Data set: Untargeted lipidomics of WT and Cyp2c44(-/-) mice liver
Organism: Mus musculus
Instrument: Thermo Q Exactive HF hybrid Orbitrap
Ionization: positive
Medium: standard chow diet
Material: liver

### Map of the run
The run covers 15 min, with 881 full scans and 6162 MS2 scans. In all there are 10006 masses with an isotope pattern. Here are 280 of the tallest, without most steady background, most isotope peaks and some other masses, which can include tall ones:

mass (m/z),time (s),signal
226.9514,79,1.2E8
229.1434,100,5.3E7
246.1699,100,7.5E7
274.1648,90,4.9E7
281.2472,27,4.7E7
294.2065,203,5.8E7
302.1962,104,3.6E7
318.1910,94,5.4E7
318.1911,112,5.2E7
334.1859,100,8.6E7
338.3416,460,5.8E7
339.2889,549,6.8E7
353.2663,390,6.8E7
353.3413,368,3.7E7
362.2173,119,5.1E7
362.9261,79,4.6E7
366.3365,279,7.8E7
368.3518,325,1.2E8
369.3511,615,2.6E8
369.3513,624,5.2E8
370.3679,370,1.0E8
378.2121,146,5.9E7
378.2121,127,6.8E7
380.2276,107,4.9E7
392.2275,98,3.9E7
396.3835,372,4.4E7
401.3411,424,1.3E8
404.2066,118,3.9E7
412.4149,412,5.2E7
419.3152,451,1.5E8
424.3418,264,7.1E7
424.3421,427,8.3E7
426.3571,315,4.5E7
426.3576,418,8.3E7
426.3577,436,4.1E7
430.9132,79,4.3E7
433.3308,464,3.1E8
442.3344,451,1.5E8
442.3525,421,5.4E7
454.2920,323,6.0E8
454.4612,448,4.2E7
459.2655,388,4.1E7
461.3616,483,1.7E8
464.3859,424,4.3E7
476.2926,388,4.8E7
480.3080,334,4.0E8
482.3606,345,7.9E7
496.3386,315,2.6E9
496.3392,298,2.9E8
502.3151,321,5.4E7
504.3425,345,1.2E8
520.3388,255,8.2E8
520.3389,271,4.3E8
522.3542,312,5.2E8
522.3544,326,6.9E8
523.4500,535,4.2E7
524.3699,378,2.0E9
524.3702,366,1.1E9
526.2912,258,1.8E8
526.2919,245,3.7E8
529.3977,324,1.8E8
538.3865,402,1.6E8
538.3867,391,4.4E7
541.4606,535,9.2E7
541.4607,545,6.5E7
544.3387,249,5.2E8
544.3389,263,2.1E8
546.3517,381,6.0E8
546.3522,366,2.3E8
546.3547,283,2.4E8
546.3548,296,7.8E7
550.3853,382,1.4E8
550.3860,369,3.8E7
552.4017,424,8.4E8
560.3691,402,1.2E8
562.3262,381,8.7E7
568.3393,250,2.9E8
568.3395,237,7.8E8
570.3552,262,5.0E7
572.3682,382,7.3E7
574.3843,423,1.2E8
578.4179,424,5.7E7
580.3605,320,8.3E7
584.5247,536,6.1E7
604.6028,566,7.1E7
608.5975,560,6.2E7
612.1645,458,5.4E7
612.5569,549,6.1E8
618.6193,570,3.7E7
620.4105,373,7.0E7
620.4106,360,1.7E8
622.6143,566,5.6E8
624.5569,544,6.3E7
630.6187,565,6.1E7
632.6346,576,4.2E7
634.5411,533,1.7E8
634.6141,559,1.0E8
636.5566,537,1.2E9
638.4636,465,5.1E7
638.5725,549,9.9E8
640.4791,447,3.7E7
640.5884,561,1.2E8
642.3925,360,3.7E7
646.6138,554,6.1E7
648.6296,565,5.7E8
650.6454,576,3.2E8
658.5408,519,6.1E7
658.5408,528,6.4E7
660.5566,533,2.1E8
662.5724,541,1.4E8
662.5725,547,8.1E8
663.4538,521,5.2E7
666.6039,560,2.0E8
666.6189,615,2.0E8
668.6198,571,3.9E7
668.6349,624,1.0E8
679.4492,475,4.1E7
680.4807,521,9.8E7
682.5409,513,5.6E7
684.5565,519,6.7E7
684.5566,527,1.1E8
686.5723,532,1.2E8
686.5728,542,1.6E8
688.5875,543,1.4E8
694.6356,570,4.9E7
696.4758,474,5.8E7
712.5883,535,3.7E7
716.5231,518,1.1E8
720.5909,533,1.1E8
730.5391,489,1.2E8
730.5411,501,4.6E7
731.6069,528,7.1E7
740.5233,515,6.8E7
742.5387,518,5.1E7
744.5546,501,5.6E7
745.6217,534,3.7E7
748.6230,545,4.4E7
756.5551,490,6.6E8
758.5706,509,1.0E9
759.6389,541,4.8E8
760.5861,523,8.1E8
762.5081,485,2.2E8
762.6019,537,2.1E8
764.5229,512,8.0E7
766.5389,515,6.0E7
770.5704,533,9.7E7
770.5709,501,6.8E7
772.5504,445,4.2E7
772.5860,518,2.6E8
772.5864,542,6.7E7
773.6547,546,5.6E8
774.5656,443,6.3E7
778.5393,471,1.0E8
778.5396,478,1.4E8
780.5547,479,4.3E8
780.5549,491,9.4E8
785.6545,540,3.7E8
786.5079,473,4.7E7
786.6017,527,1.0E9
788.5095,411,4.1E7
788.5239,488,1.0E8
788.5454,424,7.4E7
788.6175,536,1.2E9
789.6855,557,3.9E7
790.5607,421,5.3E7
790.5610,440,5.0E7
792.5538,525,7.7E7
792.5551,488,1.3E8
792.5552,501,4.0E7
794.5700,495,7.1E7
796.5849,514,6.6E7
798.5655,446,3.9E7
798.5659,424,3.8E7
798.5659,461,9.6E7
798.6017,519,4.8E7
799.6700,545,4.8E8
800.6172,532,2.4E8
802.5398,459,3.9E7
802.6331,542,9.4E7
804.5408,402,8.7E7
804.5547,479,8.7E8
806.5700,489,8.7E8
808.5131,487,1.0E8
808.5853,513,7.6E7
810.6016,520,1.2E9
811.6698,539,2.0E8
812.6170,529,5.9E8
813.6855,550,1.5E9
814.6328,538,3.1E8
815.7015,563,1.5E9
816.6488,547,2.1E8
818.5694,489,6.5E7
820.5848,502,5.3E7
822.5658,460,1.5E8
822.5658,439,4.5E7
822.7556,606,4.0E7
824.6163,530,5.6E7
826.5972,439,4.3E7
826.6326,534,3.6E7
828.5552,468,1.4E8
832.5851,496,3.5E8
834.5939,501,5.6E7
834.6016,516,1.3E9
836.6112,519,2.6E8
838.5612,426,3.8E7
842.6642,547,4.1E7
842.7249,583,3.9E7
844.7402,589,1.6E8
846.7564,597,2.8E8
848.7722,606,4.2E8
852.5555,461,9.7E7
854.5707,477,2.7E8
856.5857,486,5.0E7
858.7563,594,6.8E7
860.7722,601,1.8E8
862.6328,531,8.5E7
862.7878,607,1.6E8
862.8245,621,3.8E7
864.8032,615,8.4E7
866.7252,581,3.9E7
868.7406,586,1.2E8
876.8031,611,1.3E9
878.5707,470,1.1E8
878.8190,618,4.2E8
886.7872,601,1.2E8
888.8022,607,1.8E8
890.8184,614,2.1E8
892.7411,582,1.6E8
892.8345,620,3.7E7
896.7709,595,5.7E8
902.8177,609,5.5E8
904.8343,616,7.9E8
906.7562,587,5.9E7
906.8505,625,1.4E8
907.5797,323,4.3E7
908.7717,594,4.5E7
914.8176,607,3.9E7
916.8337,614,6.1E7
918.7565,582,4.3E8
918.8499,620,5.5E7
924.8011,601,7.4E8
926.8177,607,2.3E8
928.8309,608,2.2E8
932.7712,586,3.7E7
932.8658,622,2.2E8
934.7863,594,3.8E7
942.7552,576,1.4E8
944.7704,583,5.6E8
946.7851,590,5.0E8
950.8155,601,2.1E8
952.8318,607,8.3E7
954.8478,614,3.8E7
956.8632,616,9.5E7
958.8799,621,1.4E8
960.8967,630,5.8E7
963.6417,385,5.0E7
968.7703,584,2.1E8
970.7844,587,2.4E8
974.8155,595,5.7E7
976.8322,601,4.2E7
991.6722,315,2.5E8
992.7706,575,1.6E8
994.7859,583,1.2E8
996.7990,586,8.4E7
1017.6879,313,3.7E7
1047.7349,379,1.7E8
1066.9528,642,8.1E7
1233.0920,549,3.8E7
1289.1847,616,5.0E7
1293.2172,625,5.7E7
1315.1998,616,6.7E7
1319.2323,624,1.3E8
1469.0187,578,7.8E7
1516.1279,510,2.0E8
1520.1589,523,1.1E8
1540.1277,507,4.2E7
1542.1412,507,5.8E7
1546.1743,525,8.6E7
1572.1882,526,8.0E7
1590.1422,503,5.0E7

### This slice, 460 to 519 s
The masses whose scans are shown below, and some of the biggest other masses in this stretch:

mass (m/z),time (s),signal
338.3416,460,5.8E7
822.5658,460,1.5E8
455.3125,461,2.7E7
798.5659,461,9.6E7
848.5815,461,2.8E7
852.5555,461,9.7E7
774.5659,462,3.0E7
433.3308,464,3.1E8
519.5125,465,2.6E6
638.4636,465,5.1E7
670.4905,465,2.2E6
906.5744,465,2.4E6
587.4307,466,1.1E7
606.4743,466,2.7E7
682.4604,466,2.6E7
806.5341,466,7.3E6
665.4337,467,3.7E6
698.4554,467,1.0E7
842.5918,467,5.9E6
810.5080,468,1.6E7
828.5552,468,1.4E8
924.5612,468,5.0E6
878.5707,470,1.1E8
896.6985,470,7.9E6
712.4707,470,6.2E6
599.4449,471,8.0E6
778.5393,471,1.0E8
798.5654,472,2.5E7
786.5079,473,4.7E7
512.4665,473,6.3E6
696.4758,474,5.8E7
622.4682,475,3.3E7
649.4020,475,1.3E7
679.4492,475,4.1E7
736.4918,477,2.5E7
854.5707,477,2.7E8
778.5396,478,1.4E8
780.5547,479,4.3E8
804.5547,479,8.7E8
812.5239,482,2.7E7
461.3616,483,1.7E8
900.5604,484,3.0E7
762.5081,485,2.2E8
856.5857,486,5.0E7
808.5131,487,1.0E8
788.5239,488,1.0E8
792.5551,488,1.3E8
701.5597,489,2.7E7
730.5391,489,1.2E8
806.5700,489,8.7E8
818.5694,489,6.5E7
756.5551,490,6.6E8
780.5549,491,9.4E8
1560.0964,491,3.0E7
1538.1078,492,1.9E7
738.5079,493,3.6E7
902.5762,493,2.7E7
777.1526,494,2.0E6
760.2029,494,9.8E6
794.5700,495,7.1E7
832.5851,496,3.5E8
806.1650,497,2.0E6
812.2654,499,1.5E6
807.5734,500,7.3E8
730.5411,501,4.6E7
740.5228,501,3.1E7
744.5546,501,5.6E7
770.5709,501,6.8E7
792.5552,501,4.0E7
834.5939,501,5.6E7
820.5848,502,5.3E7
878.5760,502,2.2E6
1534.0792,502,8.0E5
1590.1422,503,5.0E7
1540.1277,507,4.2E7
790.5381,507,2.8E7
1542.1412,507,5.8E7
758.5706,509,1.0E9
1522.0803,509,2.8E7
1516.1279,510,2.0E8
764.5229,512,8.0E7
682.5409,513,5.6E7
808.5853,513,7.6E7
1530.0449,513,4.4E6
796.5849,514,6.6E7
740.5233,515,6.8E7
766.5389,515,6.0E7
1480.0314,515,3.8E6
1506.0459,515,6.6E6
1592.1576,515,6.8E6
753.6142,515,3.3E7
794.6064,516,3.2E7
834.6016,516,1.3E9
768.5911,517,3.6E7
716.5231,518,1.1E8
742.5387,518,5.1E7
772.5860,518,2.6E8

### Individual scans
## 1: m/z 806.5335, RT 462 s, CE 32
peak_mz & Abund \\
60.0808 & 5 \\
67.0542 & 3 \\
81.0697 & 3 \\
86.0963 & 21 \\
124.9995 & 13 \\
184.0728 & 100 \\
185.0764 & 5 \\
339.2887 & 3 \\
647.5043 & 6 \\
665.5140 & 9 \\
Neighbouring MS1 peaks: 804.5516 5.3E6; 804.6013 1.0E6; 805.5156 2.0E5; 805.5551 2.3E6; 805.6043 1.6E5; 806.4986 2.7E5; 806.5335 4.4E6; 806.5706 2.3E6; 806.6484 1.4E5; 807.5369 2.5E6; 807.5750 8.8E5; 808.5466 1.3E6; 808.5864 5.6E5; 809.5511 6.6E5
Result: Ion formula probably C45H77NO9P+. (p = 0.64).
Fragment ions:
  60.0808 C3H10N+
  86.0963 C5H12N+
  124.9995 C2H6O4P+
  184.0728 C5H15NO4P+
  665.5140 C43H69O5+

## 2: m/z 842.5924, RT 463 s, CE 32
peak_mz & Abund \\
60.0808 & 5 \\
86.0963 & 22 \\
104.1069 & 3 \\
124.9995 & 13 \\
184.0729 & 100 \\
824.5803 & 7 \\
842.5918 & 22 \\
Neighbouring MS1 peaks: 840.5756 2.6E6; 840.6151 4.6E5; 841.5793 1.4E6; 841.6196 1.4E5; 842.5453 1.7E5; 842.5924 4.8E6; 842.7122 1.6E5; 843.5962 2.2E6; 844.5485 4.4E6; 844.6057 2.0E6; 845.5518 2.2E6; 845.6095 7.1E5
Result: A weak lead: PC 38:4;O2, C46H84NO10P, [M+H]+. (p = 0.68).
Fragment ions:
  60.0808 C3H10N+
  86.0963 C5H12N+
  124.9995 C2H6O4P+
  184.0729 C5H15NO4P+
  824.5803 C46H83NO9P+
  842.5918 C46H85NO10P+ precursor

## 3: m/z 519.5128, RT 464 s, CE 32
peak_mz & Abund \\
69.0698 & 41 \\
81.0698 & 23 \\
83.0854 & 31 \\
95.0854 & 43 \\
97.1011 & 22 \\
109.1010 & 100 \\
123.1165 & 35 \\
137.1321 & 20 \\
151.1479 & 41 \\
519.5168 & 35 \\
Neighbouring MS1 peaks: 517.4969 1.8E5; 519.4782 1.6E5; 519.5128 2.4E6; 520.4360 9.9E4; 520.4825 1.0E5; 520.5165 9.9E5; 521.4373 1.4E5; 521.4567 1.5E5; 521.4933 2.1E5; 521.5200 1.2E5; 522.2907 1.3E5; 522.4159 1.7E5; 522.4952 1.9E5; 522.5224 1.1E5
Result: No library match. Candidate ion formulas, none certain: C35H67O2+, score 0.78. Assuming C35H67O2+: assigned product ions: 151.1479 C11H19+, 137.1321 C10H17+, 109.1010 C8H13+, 97.1011 C7H13+, 95.0854 C7H11+, 83.0854 C6H11+, 81.0698 C6H9+, 69.0698 C5H9+.

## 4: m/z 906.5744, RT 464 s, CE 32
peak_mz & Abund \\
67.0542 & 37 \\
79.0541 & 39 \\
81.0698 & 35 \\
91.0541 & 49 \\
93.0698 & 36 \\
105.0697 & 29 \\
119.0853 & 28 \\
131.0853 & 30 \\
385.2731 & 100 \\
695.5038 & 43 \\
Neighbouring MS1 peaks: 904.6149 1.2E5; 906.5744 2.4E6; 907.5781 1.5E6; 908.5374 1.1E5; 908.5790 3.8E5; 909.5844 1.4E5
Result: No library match. Formula: undetermined. Low-mass fragments fit 131.0853 C10H11+, 119.0853 C9H11+, 105.0697 C8H9+, 93.0698 C7H9+, 91.0541 C7H7+, 81.0698 C6H9+, 79.0541 C6H7+, 67.0542 C5H7+.

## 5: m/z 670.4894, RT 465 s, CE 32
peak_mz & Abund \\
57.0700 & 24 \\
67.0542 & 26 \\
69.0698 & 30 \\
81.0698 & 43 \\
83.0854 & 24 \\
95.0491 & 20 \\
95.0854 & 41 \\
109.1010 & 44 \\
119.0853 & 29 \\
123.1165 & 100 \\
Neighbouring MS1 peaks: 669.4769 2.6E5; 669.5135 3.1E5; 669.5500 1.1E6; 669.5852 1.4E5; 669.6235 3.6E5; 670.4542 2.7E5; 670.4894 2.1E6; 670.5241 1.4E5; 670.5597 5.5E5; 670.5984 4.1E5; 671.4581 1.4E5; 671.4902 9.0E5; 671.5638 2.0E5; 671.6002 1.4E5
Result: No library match. Candidate ion formulas, none certain: C37H68NO9+, score 0.57. Assuming C37H68NO9+: assigned ions: 119.0853 C9H11+, 109.1010 C8H13+, 95.0854 C7H11+, 95.0491 C6H7O+, 83.0854 C6H11+, 81.0698 C6H9+, 69.0698 C5H9+, 67.0542 C5H7+, 57.0700 C4H9+.

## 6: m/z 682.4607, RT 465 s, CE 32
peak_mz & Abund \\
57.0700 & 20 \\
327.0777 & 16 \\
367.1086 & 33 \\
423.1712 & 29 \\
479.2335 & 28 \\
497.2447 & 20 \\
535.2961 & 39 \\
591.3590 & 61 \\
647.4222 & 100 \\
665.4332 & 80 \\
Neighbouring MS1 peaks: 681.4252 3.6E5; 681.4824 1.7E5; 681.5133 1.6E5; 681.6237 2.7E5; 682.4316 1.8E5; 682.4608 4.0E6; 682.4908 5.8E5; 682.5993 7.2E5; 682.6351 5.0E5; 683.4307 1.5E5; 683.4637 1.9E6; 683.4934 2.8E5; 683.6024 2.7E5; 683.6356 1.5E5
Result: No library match. Formula: undetermined. Neutral losses: NH3 to 665.4332, H2O + NH3 to 647.4222. Low-mass fragments fit 57.0700 C4H9+.

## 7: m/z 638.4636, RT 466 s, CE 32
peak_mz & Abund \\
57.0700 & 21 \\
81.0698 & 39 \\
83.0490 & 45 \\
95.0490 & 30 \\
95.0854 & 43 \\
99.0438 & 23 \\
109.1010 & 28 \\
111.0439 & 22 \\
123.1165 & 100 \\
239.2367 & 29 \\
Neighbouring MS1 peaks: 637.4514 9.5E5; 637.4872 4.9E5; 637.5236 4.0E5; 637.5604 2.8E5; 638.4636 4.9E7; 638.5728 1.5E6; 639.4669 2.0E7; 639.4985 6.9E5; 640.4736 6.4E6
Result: Likely formula C36H60O8 ([M+NH4]+, ion C36H64NO8+). (p = 0.83).
Fragment ions:
  57.0700 C4H9+
  81.0698 C6H9+
  83.0490 C5H7O+
  95.0490 C6H7O+
  95.0854 C7H11+
  99.0438 C5H7O2+
  109.1010 C8H13+
  111.0439 C6H7O2+
  239.2367 C16H31O+

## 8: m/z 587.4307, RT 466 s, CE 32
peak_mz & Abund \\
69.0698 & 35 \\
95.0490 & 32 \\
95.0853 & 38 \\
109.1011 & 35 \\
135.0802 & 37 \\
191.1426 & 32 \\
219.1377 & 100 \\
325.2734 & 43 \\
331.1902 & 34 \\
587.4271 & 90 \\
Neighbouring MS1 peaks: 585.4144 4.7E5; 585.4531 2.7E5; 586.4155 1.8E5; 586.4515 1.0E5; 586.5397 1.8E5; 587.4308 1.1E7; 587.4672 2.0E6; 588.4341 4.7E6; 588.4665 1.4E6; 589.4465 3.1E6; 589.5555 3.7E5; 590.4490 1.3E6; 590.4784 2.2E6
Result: Ion formula probably C36H59O6+. (p = 0.87).
Fragment ions:
  69.0698 C5H9+
  95.0490 C6H7O+
  95.0853 C7H11+
  109.1011 C8H13+
  135.0802 C9H11O+
  191.1426 C13H19O+
  219.1377 C14H19O2+
  325.2734 C20H37O3+
  331.1902 C20H27O4+
  587.4271 C36H59O6+ precursor

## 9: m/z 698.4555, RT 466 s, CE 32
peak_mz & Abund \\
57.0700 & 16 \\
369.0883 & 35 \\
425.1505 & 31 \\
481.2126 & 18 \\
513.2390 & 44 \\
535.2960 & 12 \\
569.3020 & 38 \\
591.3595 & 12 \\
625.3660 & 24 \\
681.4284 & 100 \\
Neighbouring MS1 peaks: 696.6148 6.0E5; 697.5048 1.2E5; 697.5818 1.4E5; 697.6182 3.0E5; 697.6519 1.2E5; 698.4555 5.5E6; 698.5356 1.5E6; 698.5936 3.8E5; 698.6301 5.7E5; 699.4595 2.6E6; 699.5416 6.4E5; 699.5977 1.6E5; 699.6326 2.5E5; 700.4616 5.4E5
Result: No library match. Formula: undetermined. Neutral losses: NH3 to 681.4284. Low-mass fragments fit 57.0700 C4H9+.

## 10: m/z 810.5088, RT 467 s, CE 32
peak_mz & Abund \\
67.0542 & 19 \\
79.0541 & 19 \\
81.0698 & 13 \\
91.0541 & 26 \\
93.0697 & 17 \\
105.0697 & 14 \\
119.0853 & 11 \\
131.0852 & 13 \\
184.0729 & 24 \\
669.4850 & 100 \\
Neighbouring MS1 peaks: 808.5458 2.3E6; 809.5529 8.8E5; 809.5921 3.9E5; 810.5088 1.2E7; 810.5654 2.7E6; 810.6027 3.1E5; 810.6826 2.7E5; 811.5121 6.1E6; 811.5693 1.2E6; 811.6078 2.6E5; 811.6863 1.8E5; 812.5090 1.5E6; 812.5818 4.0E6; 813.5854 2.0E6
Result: The ion is C47H73NO8P+. (p = 0.97). Class: Glycerophospholipids.
Fragment ions:
  67.0542 C5H7+
  79.0541 C6H7+
  81.0698 C6H9+
  91.0541 C7H7+
  93.0697 C7H9+
  105.0697 C8H9+
  119.0853 C9H11+
  131.0852 C10H11+
  184.0729 C5H15NO4P+

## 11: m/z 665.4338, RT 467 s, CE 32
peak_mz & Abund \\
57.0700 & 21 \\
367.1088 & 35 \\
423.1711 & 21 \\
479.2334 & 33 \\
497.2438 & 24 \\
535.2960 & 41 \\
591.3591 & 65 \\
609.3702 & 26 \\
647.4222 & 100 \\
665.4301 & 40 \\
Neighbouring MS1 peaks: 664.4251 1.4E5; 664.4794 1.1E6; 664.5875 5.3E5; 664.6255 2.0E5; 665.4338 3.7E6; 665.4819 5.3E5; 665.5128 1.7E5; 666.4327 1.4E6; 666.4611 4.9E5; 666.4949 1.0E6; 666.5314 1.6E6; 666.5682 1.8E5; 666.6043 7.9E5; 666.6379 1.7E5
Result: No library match. Candidate ion formulas, none certain: C41H62O5P+, score 0.22; C31H61N4O11+, score 0.14. Neutral losses: H2O to 647.4222, C4H8 to 609.3702. Low-mass fragments fit 57.0700 C4H9+.

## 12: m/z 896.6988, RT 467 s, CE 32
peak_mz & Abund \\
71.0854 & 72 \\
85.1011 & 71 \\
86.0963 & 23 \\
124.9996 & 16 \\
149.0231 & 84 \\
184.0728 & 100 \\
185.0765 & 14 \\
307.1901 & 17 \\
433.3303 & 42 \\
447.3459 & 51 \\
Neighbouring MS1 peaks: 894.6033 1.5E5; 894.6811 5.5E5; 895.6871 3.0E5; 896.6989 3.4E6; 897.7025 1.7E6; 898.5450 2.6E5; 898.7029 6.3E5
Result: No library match. Formula: undetermined. Low-mass fragments fit 86.0963 C5H12N+, 85.1011 C6H13+, 71.0854 C5H11+.

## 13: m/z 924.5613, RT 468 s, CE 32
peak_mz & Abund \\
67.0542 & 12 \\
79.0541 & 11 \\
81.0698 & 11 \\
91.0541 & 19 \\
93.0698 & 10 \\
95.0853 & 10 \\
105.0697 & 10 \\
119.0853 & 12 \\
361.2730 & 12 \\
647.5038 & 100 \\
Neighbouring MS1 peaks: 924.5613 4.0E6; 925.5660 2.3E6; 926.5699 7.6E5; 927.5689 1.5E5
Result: Ion formula probably C47H84NNaO13P+. Another ion of the same compound would help confirm this. (p = 0.84).
Fragment ions:
  67.0542 C5H7+
  79.0541 C6H7+
  81.0698 C6H9+
  91.0541 C7H7+
  93.0698 C7H9+
  95.0853 C7H11+
  105.0697 C8H9+
  119.0853 C9H11+

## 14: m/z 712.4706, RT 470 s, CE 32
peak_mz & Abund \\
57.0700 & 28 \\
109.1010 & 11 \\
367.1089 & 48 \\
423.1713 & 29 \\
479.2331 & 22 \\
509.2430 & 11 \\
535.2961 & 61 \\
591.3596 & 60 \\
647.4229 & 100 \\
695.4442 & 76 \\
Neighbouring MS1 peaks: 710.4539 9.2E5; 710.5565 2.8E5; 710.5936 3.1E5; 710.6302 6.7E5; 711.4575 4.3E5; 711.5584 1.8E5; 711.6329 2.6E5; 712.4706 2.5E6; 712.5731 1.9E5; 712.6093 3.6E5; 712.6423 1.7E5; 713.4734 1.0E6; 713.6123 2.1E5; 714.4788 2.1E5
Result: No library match. Formula: undetermined. Neutral losses: NH3 to 695.4442. Low-mass fragments fit 109.1010 C8H13+, 57.0700 C4H9+.

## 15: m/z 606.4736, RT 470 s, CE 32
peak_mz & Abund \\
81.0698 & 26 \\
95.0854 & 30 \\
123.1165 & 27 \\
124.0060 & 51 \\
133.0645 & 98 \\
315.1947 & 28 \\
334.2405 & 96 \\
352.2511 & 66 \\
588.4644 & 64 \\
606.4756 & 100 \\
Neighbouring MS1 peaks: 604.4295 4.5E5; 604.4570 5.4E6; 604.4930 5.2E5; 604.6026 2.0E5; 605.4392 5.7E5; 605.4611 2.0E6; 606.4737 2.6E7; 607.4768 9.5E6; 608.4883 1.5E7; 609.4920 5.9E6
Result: The ion is C36H64NO6+. This scan alone may not settle the call. (p = 0.94).
Fragment ions:
  81.0698 C6H9+
  95.0854 C7H11+
  133.0645 C9H9O+
  315.1947 C20H27O3+
  588.4644 C36H62NO5+
  606.4756 C36H64NO6+ precursor

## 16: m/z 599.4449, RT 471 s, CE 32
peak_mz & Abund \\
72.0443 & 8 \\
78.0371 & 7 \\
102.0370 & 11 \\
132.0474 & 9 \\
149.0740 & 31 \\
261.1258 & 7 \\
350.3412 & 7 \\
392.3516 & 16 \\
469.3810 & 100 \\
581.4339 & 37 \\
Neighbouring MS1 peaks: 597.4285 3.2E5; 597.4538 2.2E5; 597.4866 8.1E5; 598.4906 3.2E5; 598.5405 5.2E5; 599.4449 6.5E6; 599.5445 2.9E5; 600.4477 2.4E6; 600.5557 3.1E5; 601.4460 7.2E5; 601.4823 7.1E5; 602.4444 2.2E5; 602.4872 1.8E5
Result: Likely formula C33H62N2O5S ([M+H]+, ion C33H63N2O5S+). (p = 0.89). Class: Fatty Acyls.
Fragment ions:
  72.0443 C3H6NO+
  78.0371 C2H8NS+
  102.0370 C4H8NS+
  132.0474 C5H10NOS+
  149.0740 C5H13N2OS+
  350.3412 C23H44NO+
  392.3516 C25H46NO2+
  581.4339 C33H61N2O4S+
Possible structures for C33H62N2O5S [M+H]+ (probability):
  CCCCCCCCC=CCCCCCCCCCCCC(=O)SCCNC(=O)CCNC(=O)C(O)C(C)(C)CO (in silico) (0.19)
  none of these (0.81)

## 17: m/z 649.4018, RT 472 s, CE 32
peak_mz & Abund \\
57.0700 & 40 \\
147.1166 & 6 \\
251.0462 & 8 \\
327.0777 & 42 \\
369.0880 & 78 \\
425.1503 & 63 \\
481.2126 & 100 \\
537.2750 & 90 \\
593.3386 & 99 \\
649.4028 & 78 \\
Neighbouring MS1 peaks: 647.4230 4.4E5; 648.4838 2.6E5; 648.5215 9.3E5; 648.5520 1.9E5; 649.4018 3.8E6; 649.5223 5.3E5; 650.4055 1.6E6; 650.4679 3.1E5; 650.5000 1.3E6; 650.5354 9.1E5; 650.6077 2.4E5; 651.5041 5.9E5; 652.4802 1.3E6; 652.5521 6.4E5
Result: Ion formula probably C40H58O5P+. Another ion of the same compound would help confirm this. (p = 0.67).
Fragment ions:
  57.0700 C4H9+
  147.1166 C11H15+
  251.0462 C12H12O4P+
  369.0880 C20H18O5P+
  425.1503 C24H26O5P+
  481.2126 C28H34O5P+
  537.2750 C32H42O5P+
  593.3386 C36H50O5P+
  649.4028 C40H58O5P+ precursor

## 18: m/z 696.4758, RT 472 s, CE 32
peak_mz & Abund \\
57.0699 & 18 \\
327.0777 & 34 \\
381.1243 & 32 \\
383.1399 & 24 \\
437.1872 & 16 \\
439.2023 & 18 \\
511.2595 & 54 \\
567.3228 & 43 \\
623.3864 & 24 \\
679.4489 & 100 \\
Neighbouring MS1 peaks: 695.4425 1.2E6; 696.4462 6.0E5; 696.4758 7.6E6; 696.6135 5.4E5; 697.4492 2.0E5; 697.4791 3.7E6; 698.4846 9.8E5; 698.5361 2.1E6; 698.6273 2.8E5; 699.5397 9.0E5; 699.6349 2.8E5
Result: Ion formula probably C42H67NO5P+. (p = 0.62).
Fragment ions:
  57.0699 C4H9+
  383.1399 C22H24O4P+
  439.2023 C26H32O4P+
  511.2595 C30H40O5P+
  567.3228 C34H48O5P+
  623.3864 C38H56O5P+
  679.4489 C42H64O5P+

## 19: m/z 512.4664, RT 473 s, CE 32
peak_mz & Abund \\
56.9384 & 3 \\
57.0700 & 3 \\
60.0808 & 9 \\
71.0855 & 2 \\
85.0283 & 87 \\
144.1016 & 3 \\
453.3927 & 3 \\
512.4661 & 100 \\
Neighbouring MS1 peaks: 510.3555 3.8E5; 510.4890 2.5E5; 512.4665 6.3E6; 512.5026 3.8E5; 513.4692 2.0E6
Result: Lipid: CAR 24:0 (C31H61NO4, [M+H]+).
Fragment ions:
  60.0808 C3H10N+
  85.0283 C4H5O2+
  512.4661 C31H62NO4+ precursor

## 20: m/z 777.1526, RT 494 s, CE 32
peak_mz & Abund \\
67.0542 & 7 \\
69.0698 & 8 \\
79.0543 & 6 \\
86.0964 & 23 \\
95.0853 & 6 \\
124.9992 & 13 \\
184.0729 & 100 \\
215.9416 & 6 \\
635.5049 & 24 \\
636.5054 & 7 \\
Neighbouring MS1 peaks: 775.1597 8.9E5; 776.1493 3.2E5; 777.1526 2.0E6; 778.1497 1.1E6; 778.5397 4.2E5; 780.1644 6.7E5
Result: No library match. Formula: undetermined. Low-mass fragments fit 95.0853 C7H11+, 86.0964 C5H12N+, 79.0543 C6H7+, 69.0698 C5H9+, 67.0542 C5H7+.

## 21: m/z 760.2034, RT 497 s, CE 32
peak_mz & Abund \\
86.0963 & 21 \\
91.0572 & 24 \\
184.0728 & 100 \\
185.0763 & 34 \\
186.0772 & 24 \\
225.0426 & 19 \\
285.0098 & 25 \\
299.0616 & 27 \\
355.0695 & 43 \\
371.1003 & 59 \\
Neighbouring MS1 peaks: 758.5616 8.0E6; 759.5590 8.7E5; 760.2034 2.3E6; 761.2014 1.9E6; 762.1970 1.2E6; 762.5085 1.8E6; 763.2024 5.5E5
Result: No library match. Formula: undetermined. Low-mass fragments fit 86.0963 C5H12N+.

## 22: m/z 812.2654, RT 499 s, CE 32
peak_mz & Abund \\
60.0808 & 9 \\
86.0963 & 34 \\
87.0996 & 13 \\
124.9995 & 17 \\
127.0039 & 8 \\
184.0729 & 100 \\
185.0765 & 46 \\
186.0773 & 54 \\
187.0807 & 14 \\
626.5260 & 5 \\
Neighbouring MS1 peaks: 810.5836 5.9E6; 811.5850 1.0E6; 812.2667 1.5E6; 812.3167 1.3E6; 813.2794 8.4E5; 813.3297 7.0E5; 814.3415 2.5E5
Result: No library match. Formula: undetermined. Low-mass fragments fit 86.0963 C5H12N+, 60.0808 C3H10N+. The spectrum may be mixed.

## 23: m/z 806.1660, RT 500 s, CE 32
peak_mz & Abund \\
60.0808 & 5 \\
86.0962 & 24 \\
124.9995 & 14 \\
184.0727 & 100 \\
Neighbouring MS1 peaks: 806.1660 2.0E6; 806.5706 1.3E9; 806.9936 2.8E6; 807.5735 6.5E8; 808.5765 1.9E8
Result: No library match. Formula: undetermined. Low-mass fragments fit 86.0962 C5H12N+, 60.0808 C3H10N+. The spectrum may be mixed.

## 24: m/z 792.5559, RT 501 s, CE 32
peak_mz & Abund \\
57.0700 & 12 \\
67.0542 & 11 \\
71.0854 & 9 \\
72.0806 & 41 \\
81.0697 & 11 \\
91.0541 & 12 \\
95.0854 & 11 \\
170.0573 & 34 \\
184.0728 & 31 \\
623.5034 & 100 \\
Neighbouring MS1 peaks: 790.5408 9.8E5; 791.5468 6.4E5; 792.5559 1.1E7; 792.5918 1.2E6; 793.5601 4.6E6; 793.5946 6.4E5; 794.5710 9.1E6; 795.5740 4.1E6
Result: Ion formula probably C43H80NNaO8P+.
Fragment ions:
  57.0700 C4H9+
  67.0542 C5H7+
  71.0854 C5H11+
  72.0806 C4H10N+
  81.0697 C6H9+
  91.0541 C7H7+
  95.0854 C7H11+

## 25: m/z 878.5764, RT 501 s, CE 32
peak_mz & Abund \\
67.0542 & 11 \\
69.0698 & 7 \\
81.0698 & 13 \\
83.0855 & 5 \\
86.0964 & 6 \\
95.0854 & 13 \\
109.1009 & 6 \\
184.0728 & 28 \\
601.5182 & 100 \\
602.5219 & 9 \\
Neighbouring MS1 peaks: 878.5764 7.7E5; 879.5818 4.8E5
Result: Ion formula probably C45H85NO13P+. (p = 0.77).
Fragment ions:
  67.0542 C5H7+
  69.0698 C5H9+
  81.0698 C6H9+
  83.0855 C6H11+
  95.0854 C7H11+
  109.1009 C8H13+
  184.0728 C5H15NO4P+
  601.5182 C39H69O4+

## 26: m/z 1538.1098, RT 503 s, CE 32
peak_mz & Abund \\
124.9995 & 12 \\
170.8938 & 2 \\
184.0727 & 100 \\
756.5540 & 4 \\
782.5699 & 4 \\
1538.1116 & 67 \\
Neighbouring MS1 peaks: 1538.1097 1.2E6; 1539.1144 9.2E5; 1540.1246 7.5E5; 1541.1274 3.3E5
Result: Probably PC 34:2, C42H80NO8P, as [2M+Na]+. Another ion of the same compound would help confirm this. (p = 0.82)

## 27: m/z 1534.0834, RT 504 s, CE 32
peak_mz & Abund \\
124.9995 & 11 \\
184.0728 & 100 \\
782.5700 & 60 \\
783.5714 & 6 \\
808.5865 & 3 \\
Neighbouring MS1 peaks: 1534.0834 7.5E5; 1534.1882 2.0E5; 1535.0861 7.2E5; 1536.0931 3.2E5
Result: Lipid PC 34:3 (C42H78NO8P, [2M+Na]+); chains and positions are not fixed. Another ion of the same compound would help confirm this. (p = 0.91)

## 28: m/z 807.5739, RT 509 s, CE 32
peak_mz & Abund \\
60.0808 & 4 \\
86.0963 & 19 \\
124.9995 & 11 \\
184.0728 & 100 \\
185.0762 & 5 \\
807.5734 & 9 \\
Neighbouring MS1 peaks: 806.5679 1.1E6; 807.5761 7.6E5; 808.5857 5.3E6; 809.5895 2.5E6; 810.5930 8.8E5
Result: Lipid PC 38:6 (C46H80NO8P, [M+H]+); chains and positions are not fixed. The selected precursor is its M+1 isotope peak. (p = 0.92)

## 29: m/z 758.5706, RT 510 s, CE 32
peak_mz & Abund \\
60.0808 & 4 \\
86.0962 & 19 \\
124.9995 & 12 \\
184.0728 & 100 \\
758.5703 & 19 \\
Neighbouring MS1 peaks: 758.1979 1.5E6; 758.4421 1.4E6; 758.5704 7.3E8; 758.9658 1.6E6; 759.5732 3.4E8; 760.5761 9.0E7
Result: Level 3: PC 34:2 | C42H80NO8P | [M+H]+.
Fragment ions:
  60.0808 C3H10N+
  86.0962 C5H12N+
  124.9995 C2H6O4P+
  184.0728 C5H15NO4P+
  758.5703 C42H81NO8P+ precursor

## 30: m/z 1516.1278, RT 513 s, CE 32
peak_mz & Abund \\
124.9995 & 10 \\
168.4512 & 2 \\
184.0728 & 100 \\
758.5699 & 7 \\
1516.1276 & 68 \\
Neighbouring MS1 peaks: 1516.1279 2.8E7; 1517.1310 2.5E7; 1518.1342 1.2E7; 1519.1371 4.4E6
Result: Elutes with scan 29, and the two masses fit one molecule, C42H80NO8P, as [M+H]+ there and [2M+H]+ here. A weak lead: PC 34:2, C42H80NO8P, [2M+H]+. Another ion of the same compound would help confirm this. (p = 0.50).
Fragment ions:
  124.9995 C2H6O4P+
  184.0728 C5H15NO4P+
  1516.1276 C84H161N2O16P2+ precursor

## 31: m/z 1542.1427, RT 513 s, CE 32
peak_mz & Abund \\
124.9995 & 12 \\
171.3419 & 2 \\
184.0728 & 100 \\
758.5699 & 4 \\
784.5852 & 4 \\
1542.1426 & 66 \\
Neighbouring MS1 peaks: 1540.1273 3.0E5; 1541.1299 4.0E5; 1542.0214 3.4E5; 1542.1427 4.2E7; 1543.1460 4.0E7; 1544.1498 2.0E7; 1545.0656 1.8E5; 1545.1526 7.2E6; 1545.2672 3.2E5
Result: Probably PC 34:1, C42H82NO8P, as [2M+Na]+. Another ion of the same compound would help confirm this. (p = 0.81)

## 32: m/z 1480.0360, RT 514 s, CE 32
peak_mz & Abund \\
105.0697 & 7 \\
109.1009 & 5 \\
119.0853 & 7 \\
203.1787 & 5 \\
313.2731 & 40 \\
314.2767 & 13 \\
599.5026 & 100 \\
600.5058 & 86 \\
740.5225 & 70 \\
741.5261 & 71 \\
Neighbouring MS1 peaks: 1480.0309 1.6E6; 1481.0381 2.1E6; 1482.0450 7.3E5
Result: The ion is C82H149N2O16P2+. Another ion of the same compound would help confirm this. Some main peaks are unassigned, so the spectrum may be mixed.

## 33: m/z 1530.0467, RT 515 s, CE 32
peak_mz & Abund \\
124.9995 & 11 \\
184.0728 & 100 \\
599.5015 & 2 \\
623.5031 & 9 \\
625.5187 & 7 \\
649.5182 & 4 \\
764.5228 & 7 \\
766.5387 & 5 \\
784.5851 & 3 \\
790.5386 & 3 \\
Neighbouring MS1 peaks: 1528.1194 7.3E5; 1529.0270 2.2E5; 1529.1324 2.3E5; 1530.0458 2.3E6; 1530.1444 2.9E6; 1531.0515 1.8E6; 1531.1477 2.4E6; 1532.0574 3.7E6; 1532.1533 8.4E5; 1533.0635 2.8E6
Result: Ion formula probably C84H152N2NaO16P2+. The spectrum may be mixed.

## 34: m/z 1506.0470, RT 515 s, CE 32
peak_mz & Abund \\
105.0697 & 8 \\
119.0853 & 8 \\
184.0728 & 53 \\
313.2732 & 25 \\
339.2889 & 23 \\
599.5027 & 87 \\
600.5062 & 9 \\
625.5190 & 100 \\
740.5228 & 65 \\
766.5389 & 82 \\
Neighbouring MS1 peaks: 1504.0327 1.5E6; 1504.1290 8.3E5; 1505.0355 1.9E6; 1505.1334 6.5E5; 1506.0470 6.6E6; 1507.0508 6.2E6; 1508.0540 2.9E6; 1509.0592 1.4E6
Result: Ion formula probably C82H152N2NaO16P2+. Another ion of the same compound would help confirm this. Some main peaks are unassigned, so the spectrum may be mixed.

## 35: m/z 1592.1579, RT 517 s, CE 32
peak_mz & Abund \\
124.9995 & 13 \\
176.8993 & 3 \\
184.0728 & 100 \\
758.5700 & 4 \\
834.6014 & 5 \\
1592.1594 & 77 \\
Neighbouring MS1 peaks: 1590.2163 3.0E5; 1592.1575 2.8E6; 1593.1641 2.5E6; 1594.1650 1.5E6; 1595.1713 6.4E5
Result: Ion formula probably C90H165N2O16P2+.
Fragment ions:
  124.9995 C2H6O4P+
  184.0728 C5H15NO4P+
  1592.1594 C90H165N2O16P2+ precursor

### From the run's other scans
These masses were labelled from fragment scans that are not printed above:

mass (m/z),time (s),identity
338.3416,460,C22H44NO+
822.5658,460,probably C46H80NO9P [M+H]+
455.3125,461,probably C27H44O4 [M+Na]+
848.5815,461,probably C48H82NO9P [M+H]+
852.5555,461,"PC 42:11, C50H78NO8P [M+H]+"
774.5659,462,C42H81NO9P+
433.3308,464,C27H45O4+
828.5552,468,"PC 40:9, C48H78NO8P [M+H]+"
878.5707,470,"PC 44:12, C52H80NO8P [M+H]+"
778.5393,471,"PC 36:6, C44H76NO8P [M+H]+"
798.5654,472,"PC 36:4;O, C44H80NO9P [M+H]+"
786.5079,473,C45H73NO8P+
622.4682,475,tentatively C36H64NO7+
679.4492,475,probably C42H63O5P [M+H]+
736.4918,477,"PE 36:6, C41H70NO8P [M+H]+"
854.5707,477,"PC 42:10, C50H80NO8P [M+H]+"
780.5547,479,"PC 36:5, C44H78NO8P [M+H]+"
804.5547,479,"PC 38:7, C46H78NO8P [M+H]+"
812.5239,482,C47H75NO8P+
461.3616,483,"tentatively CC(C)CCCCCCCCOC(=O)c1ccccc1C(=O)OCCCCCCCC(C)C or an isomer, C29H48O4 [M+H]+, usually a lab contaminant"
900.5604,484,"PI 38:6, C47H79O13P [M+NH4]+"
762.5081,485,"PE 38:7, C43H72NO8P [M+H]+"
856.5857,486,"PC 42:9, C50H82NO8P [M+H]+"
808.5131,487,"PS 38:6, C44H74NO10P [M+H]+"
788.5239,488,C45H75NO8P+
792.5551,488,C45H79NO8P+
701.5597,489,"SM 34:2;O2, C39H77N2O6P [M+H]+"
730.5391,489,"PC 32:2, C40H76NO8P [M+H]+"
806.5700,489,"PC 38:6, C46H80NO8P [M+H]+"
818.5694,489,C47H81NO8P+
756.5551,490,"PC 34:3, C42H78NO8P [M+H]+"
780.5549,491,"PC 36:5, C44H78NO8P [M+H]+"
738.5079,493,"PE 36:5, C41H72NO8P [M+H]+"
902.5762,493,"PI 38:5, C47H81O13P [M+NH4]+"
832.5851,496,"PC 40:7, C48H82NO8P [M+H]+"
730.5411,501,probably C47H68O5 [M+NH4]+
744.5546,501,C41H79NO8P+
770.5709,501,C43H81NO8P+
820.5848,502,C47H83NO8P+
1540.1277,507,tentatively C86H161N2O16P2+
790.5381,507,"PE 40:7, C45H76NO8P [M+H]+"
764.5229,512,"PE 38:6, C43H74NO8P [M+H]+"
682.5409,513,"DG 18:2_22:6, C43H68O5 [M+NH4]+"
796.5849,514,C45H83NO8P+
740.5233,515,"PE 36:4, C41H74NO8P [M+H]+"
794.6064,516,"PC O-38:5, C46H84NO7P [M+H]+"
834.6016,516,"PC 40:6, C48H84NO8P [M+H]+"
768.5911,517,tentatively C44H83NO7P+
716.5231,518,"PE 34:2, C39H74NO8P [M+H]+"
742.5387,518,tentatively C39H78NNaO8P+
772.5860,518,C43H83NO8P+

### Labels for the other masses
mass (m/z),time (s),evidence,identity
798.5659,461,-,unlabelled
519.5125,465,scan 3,unlabelled
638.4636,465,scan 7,probably C36H60O8 [M+NH4]+
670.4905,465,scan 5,unlabelled
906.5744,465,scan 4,unlabelled
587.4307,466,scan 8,tentatively C36H59O6+
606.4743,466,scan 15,probably C36H64NO6+
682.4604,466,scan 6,unlabelled
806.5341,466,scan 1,tentatively C45H77NO9P+
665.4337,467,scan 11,unlabelled
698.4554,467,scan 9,unlabelled
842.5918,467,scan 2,"tentatively PC 38:4;O2, C46H84NO10P [M+H]+"
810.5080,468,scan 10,C47H73NO8P+
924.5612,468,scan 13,tentatively C47H84NNaO13P+
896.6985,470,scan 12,unlabelled
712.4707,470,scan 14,unlabelled
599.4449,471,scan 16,probably C33H62N2O5S [M+H]+
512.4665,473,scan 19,"CAR 24:0, C31H61NO4 [M+H]+"
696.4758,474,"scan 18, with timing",probably [M+NH4]+ of the molecule that gives 679.4492 (C42H63O5P)
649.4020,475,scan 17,tentatively C40H58O5P+
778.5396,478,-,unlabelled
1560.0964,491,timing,probably [2M+H]+ of the molecule that gives 780.5549 (PC 36:5)
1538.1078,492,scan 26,"likely PC 34:2, C42H80NO8P [2M+Na]+"
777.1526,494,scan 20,unlabelled
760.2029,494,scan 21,unlabelled
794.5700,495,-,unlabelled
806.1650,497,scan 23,unlabelled
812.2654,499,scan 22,unlabelled
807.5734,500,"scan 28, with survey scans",probably an isotope peak of 806.5705
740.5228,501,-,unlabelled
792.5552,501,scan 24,tentatively C43H80NNaO8P+
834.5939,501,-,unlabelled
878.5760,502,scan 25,tentatively C45H85NO13P+
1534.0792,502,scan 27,"likely PC 34:3, C42H78NO8P [2M+Na]+"
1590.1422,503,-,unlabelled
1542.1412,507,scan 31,"likely PC 34:1, C42H82NO8P [2M+Na]+"
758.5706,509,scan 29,"PC 34:2, C42H80NO8P [M+H]+"
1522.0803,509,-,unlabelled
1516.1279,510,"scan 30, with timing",probably [2M+H]+ of the molecule that gives 758.5706 (PC 34:2)
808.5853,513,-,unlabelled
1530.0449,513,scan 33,tentatively C84H152N2NaO16P2+ (the spectrum may be mixed)
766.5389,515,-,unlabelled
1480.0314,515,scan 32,probably C82H149N2O16P2+ (the spectrum may be mixed)
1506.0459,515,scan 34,tentatively C82H152N2NaO16P2+ (the spectrum may be mixed)
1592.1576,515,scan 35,tentatively C90H165N2O16P2+
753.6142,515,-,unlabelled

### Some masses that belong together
- At 475 s, 2 masses probably come from one molecule, C42H63O5P: 679.4492 [M+H]+ and 696.4758 [M+NH4]+.
- At 491 s, 2 masses probably come from one molecule, PC 36:5 (C44H78NO8P): 780.5549 [M+H]+ and 1560.0964 [2M+H]+.
- At 509 s, 2 masses probably come from one molecule, PC 34:2 (C42H80NO8P): 758.5706 [M+H]+ and 1516.1279 [2M+H]+.